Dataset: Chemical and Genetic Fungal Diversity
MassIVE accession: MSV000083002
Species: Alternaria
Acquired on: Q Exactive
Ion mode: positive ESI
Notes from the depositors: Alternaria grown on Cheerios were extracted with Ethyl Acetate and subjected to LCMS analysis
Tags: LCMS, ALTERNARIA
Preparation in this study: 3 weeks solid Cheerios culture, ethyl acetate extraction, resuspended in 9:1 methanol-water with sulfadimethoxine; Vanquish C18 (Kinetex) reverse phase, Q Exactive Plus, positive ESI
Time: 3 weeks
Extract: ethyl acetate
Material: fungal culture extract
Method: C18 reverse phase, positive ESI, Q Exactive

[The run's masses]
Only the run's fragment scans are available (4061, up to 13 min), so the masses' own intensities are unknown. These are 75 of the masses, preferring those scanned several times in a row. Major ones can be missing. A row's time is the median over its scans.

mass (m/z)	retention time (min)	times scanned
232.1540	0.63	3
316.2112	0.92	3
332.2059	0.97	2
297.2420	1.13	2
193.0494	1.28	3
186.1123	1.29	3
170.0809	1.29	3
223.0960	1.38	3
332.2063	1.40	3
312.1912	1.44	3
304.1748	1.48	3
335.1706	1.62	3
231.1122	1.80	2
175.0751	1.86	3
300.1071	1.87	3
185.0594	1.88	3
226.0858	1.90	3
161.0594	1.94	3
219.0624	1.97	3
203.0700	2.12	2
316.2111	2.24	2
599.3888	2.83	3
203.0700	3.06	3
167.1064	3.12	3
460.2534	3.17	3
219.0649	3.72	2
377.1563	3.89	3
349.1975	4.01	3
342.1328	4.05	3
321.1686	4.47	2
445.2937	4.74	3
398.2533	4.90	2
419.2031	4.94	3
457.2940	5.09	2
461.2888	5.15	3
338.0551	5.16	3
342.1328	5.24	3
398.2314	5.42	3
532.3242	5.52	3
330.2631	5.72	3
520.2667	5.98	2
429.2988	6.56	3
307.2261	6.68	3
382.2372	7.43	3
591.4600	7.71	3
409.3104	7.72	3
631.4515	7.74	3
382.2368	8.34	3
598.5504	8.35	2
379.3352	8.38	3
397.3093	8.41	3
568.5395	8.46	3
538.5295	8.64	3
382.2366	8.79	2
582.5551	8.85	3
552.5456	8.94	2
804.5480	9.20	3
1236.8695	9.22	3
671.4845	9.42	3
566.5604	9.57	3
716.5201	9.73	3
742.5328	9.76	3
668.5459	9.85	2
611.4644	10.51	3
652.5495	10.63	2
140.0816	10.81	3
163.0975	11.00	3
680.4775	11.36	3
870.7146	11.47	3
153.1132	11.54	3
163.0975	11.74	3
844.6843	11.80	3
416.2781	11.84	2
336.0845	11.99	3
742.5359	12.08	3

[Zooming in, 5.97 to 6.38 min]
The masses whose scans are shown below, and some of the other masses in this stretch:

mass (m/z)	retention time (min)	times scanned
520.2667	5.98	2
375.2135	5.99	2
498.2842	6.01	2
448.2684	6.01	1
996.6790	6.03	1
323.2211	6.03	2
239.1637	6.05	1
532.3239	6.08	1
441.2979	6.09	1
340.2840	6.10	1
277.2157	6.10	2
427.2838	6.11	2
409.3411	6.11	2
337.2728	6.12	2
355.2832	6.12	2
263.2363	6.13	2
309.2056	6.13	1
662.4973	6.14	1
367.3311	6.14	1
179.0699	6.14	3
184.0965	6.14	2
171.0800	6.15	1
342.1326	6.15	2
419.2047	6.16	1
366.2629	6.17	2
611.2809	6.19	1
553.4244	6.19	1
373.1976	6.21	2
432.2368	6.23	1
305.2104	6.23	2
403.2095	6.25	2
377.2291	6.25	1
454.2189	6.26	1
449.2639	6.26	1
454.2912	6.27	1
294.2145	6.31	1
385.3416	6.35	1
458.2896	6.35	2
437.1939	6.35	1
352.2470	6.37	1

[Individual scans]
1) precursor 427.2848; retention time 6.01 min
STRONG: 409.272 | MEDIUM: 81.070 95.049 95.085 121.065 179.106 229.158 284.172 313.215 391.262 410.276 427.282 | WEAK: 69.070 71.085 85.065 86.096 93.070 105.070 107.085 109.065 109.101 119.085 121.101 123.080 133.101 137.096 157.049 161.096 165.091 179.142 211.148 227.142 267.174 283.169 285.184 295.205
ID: The ion is C27H39O4+. Estimated probability 1.00.
Assigned peaks:
427.282 = C27H39O4+ (precursor)
409.272 = C27H37O3+
391.262 = C27H35O2+
313.215 = C21H29O2+
295.205 = C21H27O+
285.184 = C19H25O2+
283.169 = C19H23O2+
267.174 = C19H23O+
229.158 = C16H21O+
227.142 = C16H19O+
211.148 = C16H19+
179.142 = C12H19O+
179.106 = C11H15O2+
165.091 = C10H13O2+
161.096 = C11H13O+
157.049 = C7H9O4+
137.096 = C9H13O+
133.101 = C10H13+
123.080 = C8H11O+
121.065 = C8H9O+
119.085 = C9H11+
109.101 = C8H13+
109.065 = C7H9O+
107.085 = C8H11+
105.070 = C8H9+
95.085 = C7H11+
95.049 = C6H7O+
93.070 = C7H9+
85.065 = C5H9O+
81.070 = C6H9+
71.085 = C5H11+
69.070 = C5H9+

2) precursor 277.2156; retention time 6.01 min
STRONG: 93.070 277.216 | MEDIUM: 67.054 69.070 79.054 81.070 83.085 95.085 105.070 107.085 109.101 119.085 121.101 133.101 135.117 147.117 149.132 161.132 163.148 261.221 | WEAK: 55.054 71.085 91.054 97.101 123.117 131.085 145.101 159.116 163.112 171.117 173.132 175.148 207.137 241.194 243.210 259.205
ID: The ion is C18H29O2+. Estimated probability 1.00.
Assigned peaks:
277.216 = C18H29O2+ (precursor)
259.205 = C18H27O+
241.194 = C18H25+
207.137 = C13H19O2+
175.148 = C13H19+
173.132 = C13H17+
163.148 = C12H19+
163.112 = C11H15O+
161.132 = C12H17+
159.116 = C12H15+
149.132 = C11H17+
147.117 = C11H15+
145.101 = C11H13+
135.117 = C10H15+
133.101 = C10H13+
131.085 = C10H11+
123.117 = C9H15+
119.085 = C9H11+
109.101 = C8H13+
107.085 = C8H11+
105.070 = C8H9+
97.101 = C7H13+
95.085 = C7H11+
93.070 = C7H9+
91.054 = C7H7+
83.085 = C6H11+
81.070 = C6H9+
79.054 = C6H7+
71.085 = C5H11+
69.070 = C5H9+
67.054 = C5H7+
55.054 = C4H7+

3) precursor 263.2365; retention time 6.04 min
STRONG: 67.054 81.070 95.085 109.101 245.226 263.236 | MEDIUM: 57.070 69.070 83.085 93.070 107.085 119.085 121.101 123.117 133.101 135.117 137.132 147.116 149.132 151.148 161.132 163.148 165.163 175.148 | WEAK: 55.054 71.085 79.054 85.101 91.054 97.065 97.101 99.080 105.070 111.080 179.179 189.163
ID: The ion is C18H31O+. Estimated probability 1.00. Likely class: Fatty Acyls.
Assigned peaks:
263.236 = C18H31O+ (precursor)
245.226 = C18H29+
189.163 = C14H21+
179.179 = C13H23+
175.148 = C13H19+
165.163 = C12H21+
163.148 = C12H19+
161.132 = C12H17+
151.148 = C11H19+
149.132 = C11H17+
147.116 = C11H15+
137.132 = C10H17+
135.117 = C10H15+
133.101 = C10H13+
123.117 = C9H15+
119.085 = C9H11+
111.080 = C7H11O+
109.101 = C8H13+
107.085 = C8H11+
105.070 = C8H9+
99.080 = C6H11O+
97.101 = C7H13+
97.065 = C6H9O+
95.085 = C7H11+
93.070 = C7H9+
91.054 = C7H7+
85.101 = C6H13+
83.085 = C6H11+
81.070 = C6H9+
79.054 = C6H7+
71.085 = C5H11+
69.070 = C5H9+
67.054 = C5H7+
57.070 = C4H9+
55.054 = C4H7+

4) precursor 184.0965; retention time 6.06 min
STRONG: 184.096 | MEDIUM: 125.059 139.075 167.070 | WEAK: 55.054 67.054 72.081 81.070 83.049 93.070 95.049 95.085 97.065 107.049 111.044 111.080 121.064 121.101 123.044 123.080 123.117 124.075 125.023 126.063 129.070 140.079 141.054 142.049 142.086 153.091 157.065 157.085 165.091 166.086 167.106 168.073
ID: The ion is C9H14NO3+. Estimated probability 1.00.
Assigned peaks:
184.096 = C9H14NO3+ (precursor)
167.070 = C9H11O3+
166.086 = C9H12NO2+
157.085 = C8H13O3+
142.086 = C7H12NO2+
142.049 = C6H8NO3+
141.054 = C7H9O3+
139.075 = C8H11O2+
125.059 = C7H9O2+
125.023 = C6H5O3+
124.075 = C7H10NO+
123.044 = C7H7O2+
121.064 = C8H9O+
111.080 = C7H11O+
111.044 = C6H7O2+
97.065 = C6H9O+
93.070 = C7H9+
83.049 = C5H7O+
81.070 = C6H9+
72.081 = C4H10N+

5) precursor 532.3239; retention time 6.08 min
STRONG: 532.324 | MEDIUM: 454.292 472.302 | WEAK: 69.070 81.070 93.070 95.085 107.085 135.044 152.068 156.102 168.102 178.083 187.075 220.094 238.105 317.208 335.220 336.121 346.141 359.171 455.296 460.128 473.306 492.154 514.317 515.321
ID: Likely formula C28H47NO7 ([M+Na]+, ion C28H47NNaO7+). Estimated probability 0.94.
Assigned peaks:
532.324 = C28H47NNaO7+ (precursor)
472.302 = C26H43NNaO5+
454.292 = C26H41NNaO4+
317.208 = C18H30NaO3+
238.105 = C10H17NNaO4+
187.075 = C12H11O2+
178.083 = C8H13NNaO2+
135.044 = C8H7O2+

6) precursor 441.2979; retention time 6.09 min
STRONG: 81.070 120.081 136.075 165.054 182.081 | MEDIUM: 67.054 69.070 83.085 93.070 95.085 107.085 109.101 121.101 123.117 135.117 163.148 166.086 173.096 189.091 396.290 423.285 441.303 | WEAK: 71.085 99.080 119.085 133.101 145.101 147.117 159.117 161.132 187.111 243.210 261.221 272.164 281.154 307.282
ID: Fragments with one fitting formula: 166.086 C9H12NO2+, 163.148 C12H19+, 161.132 C12H17+, 159.117 C12H15+, 147.117 C11H15+, 145.101 C11H13+, 136.075 C8H10NO+, 135.117 C10H15+, 133.101 C10H13+, 123.117 C9H15+, 120.081 C8H10N+, 119.085 C9H11+, 109.101 C8H13+, 107.085 C8H11+, 99.080 C6H11O+, 95.085 C7H11+, 93.070 C7H9+, 83.085 C6H11+, 81.070 C6H9+, 71.085 C5H11+, 69.070 C5H9+, 67.054 C5H7+. Possible markers: 136.075 (tyrosine immonium), 120.081 (phenylalanine immonium). Formula candidates: C22H42N4O3P+ 0.27. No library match.

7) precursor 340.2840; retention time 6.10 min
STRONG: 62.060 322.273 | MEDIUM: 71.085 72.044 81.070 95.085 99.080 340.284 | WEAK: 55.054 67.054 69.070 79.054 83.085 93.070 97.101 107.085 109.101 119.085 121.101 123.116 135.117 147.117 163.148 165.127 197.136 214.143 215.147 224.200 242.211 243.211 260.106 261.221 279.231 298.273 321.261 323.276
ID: Likely formula C20H37NO3 ([M+H]+, ion C20H38NO3+). Estimated probability 0.93. Likely class: Organonitrogen compounds.
Assigned peaks:
340.284 = C20H38NO3+ (precursor)
322.273 = C20H36NO2+
279.231 = C18H31O2+
242.211 = C14H28NO2+
224.200 = C14H26NO+
147.117 = C11H15+
109.101 = C8H13+
99.080 = C6H11O+
95.085 = C7H11+
93.070 = C7H9+
83.085 = C6H11+
81.070 = C6H9+
72.044 = C3H6NO+
71.085 = C5H11+
69.070 = C5H9+
67.054 = C5H7+
62.060 = C2H8NO+

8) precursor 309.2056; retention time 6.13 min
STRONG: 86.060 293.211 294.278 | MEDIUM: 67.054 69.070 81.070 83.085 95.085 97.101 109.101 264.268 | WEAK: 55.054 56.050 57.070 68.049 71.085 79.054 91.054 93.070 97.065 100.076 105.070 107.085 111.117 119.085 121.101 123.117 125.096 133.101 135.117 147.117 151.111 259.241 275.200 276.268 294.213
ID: The ion is C18H29O4+. A better scan would help confirm this. Much of the strong signal is not assigned to this ion.

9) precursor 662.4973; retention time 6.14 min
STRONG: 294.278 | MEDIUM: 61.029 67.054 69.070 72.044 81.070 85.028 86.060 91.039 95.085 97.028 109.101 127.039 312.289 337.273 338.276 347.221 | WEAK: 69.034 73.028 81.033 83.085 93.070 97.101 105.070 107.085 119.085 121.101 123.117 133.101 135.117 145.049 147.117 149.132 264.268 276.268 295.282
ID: Formula candidates: C39H68NO7+ 0.86. If C39H68NO7+: assigned ions: 347.221 C21H31O4+, 337.273 C21H37O3+, 312.289 C19H38NO2+, 294.278 C19H36NO+, 276.268 C19H34N+, 264.268 C18H34N+, 149.132 C11H17+, 147.117 C11H15+, 145.049 C6H9O4+, 135.117 C10H15+, 133.101 C10H13+, 127.039 C6H7O3+, 123.117 C9H15+, 119.085 C9H11+, 109.101 C8H13+, 107.085 C8H11+, 105.070 C8H9+, 97.101 C7H13+, 97.028 C5H5O2+, 95.085 C7H11+, 93.070 C7H9+, 91.039 C3H7O3+, 86.060 C4H8NO+, 85.028 C4H5O2+, 83.085 C6H11+, 81.070 C6H9+, 81.033 C5H5O+, 73.028 C3H5O2+, 72.044 C3H6NO+, 69.070 C5H9+, 69.034 C4H5O+, 67.054 C5H7+, 61.029 C2H5O2+. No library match.

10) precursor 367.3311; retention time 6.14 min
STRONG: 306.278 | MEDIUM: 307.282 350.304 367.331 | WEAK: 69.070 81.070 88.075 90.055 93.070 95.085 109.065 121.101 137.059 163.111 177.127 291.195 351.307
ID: Likely formula C22H42N2O2 ([M+H]+, ion C22H43N2O2+). Estimated probability 0.97. Likely class: Carboximidic acids and derivatives.
Ranked candidates for C22H42N2O2 [M+H]+:
N-[2-(2-hydroxyethylamino)ethyl]octadeca-9,12-dienamide, CCCCCC=CCC=CCCCCCCCC(=O)NCCNCCO, p=0.50
other, p=0.50
Assigned peaks:
367.331 = C22H43N2O2+ (precursor)
350.304 = C22H40NO2+
306.278 = C20H36NO+
137.059 = C8H9O2+
88.075 = C4H10NO+

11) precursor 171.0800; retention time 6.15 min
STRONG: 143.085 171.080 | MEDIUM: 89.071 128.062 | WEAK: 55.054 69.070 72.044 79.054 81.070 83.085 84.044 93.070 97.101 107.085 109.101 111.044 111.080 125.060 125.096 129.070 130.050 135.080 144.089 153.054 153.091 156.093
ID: Likely formula C12H10O ([M+H]+, ion C12H11O+). Estimated probability 0.84.
Assigned peaks:
171.080 = C12H11O+ (precursor)
143.085 = C11H11+
128.062 = C10H8+•

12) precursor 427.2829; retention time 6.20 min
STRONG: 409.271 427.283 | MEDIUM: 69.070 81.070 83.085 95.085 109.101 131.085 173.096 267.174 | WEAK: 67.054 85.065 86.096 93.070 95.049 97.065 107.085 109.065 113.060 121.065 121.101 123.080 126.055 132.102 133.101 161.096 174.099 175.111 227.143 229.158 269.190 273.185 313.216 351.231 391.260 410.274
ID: Neutral losses: H2O to 409.271. Fragments with one fitting formula: 133.101 C10H13+, 132.102 C6H14NO2+, 131.085 C10H11+, 126.055 C6H8NO2+, 123.080 C8H11O+, 121.065 C8H9O+, 113.060 C6H9O2+, 109.101 C8H13+, 109.065 C7H9O+, 107.085 C8H11+, 97.065 C6H9O+, 95.085 C7H11+, 95.049 C6H7O+, 93.070 C7H9+, 86.096 C5H12N+, 85.065 C5H9O+, 83.085 C6H11+, 81.070 C6H9+, 69.070 C5H9+, 67.054 C5H7+. Possible markers: 86.096 (leucine or isoleucine immonium). No formula scored well. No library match.

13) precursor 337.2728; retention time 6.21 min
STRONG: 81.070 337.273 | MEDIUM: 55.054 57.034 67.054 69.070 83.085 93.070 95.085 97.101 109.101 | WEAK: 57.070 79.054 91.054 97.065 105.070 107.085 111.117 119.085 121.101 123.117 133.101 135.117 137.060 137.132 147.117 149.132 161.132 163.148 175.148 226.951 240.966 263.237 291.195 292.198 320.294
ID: Probably MG 18:2, C21H38O4, as [M+H-H2O]+. Estimated probability 0.70.
Assigned peaks:
337.273 = C21H37O3+ (precursor)
263.237 = C18H31O+
175.148 = C13H19+
163.148 = C12H19+
161.132 = C12H17+
149.132 = C11H17+
147.117 = C11H15+
137.132 = C10H17+
137.060 = C8H9O2+
135.117 = C10H15+
133.101 = C10H13+
123.117 = C9H15+
119.085 = C9H11+
111.117 = C8H15+
109.101 = C8H13+
107.085 = C8H11+
105.070 = C8H9+
97.101 = C7H13+
97.065 = C6H9O+
95.085 = C7H11+
93.070 = C7H9+
91.054 = C7H7+
83.085 = C6H11+
81.070 = C6H9+
79.054 = C6H7+
69.070 = C5H9+
67.054 = C5H7+
57.070 = C4H9+
57.034 = C3H5O+
55.054 = C4H7+

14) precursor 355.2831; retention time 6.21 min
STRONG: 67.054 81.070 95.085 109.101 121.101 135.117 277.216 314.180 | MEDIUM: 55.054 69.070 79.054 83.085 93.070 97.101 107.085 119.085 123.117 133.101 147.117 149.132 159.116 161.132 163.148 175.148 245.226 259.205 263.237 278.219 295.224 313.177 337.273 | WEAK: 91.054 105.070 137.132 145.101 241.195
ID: Likely formula C21H38O4 ([M+H]+, ion C21H39O4+). Estimated probability 0.93.
Assigned peaks:
337.273 = C21H37O3+
277.216 = C18H29O2+
263.237 = C18H31O+
259.205 = C18H27O+
245.226 = C18H29+
241.195 = C18H25+
175.148 = C13H19+
163.148 = C12H19+
161.132 = C12H17+
159.116 = C12H15+
149.132 = C11H17+
147.117 = C11H15+
145.101 = C11H13+
137.132 = C10H17+
135.117 = C10H15+
133.101 = C10H13+
123.117 = C9H15+
119.085 = C9H11+
109.101 = C8H13+
107.085 = C8H11+
105.070 = C8H9+
97.101 = C7H13+
95.085 = C7H11+
93.070 = C7H9+
91.054 = C7H7+
83.085 = C6H11+
81.070 = C6H9+
79.054 = C6H7+
69.070 = C5H9+
67.054 = C5H7+
55.054 = C4H7+

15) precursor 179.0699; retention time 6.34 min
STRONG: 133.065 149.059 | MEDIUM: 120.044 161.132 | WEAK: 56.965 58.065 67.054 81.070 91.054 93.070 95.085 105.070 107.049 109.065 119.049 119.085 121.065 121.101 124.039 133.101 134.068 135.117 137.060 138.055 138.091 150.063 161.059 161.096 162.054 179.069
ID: Likely formula C10H10O3 ([M+H]+, ion C10H11O3+). Estimated probability 0.85.
Assigned peaks:
179.069 = C10H11O3+ (precursor)
161.059 = C10H9O2+
149.059 = C9H9O2+
133.065 = C9H9O+
121.065 = C8H9O+
119.049 = C8H7O+
109.065 = C7H9O+
105.070 = C8H9+
95.085 = C7H11+
91.054 = C7H7+
81.070 = C6H9+

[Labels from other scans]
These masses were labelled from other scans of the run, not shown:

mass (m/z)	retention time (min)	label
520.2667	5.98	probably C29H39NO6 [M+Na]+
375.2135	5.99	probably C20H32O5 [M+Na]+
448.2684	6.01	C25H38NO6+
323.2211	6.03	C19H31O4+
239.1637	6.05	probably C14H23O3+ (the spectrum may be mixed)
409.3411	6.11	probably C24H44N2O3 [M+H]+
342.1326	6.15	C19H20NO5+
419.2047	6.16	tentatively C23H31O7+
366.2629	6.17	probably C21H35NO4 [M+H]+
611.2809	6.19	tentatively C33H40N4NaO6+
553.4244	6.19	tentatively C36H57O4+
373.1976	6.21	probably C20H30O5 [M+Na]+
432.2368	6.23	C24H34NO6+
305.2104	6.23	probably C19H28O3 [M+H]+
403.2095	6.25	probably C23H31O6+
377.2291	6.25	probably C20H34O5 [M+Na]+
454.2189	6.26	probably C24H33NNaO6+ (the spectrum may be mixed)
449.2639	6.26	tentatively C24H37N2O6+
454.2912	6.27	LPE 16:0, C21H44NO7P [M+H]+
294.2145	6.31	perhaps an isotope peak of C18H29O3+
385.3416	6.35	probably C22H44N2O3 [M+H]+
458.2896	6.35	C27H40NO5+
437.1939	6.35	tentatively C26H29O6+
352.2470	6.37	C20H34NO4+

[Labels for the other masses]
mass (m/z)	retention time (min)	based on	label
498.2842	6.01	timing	probably [M+H]+ of the molecule that gives 520.2667 (C29H39NO6)
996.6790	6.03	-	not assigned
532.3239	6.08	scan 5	probably C28H47NO7 [M+Na]+
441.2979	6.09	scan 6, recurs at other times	not assigned (perhaps background, or a peak's tail)
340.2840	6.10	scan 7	probably C20H37NO3 [M+H]+
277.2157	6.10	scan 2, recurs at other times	C18H29O2+ (perhaps background, or a peak's tail)
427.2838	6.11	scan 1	C27H39O4+
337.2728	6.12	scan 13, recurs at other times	likely MG 18:2, C21H38O4 [M+H-H2O]+ (perhaps background, or a peak's tail)
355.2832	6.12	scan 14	probably C21H38O4 [M+H]+
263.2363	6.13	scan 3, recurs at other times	C18H31O+ (perhaps background, or a peak's tail)
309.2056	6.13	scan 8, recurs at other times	probably C18H29O4+ (the spectrum may be mixed) (perhaps background, or a peak's tail)
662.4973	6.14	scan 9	not assigned
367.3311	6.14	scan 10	probably C22H42N2O2 [M+H]+
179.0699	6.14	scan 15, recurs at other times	probably C10H10O3 [M+H]+ (perhaps background, or a peak's tail)
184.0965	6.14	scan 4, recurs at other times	C9H14NO3+ (perhaps background, or a peak's tail)
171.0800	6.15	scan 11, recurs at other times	probably C12H10O [M+H]+ (perhaps background, or a peak's tail)

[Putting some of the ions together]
- At 5.98 min, 2 masses probably come from one molecule, C29H39NO6: 520.2667 [M+Na]+ and 498.2842 [M+H]+.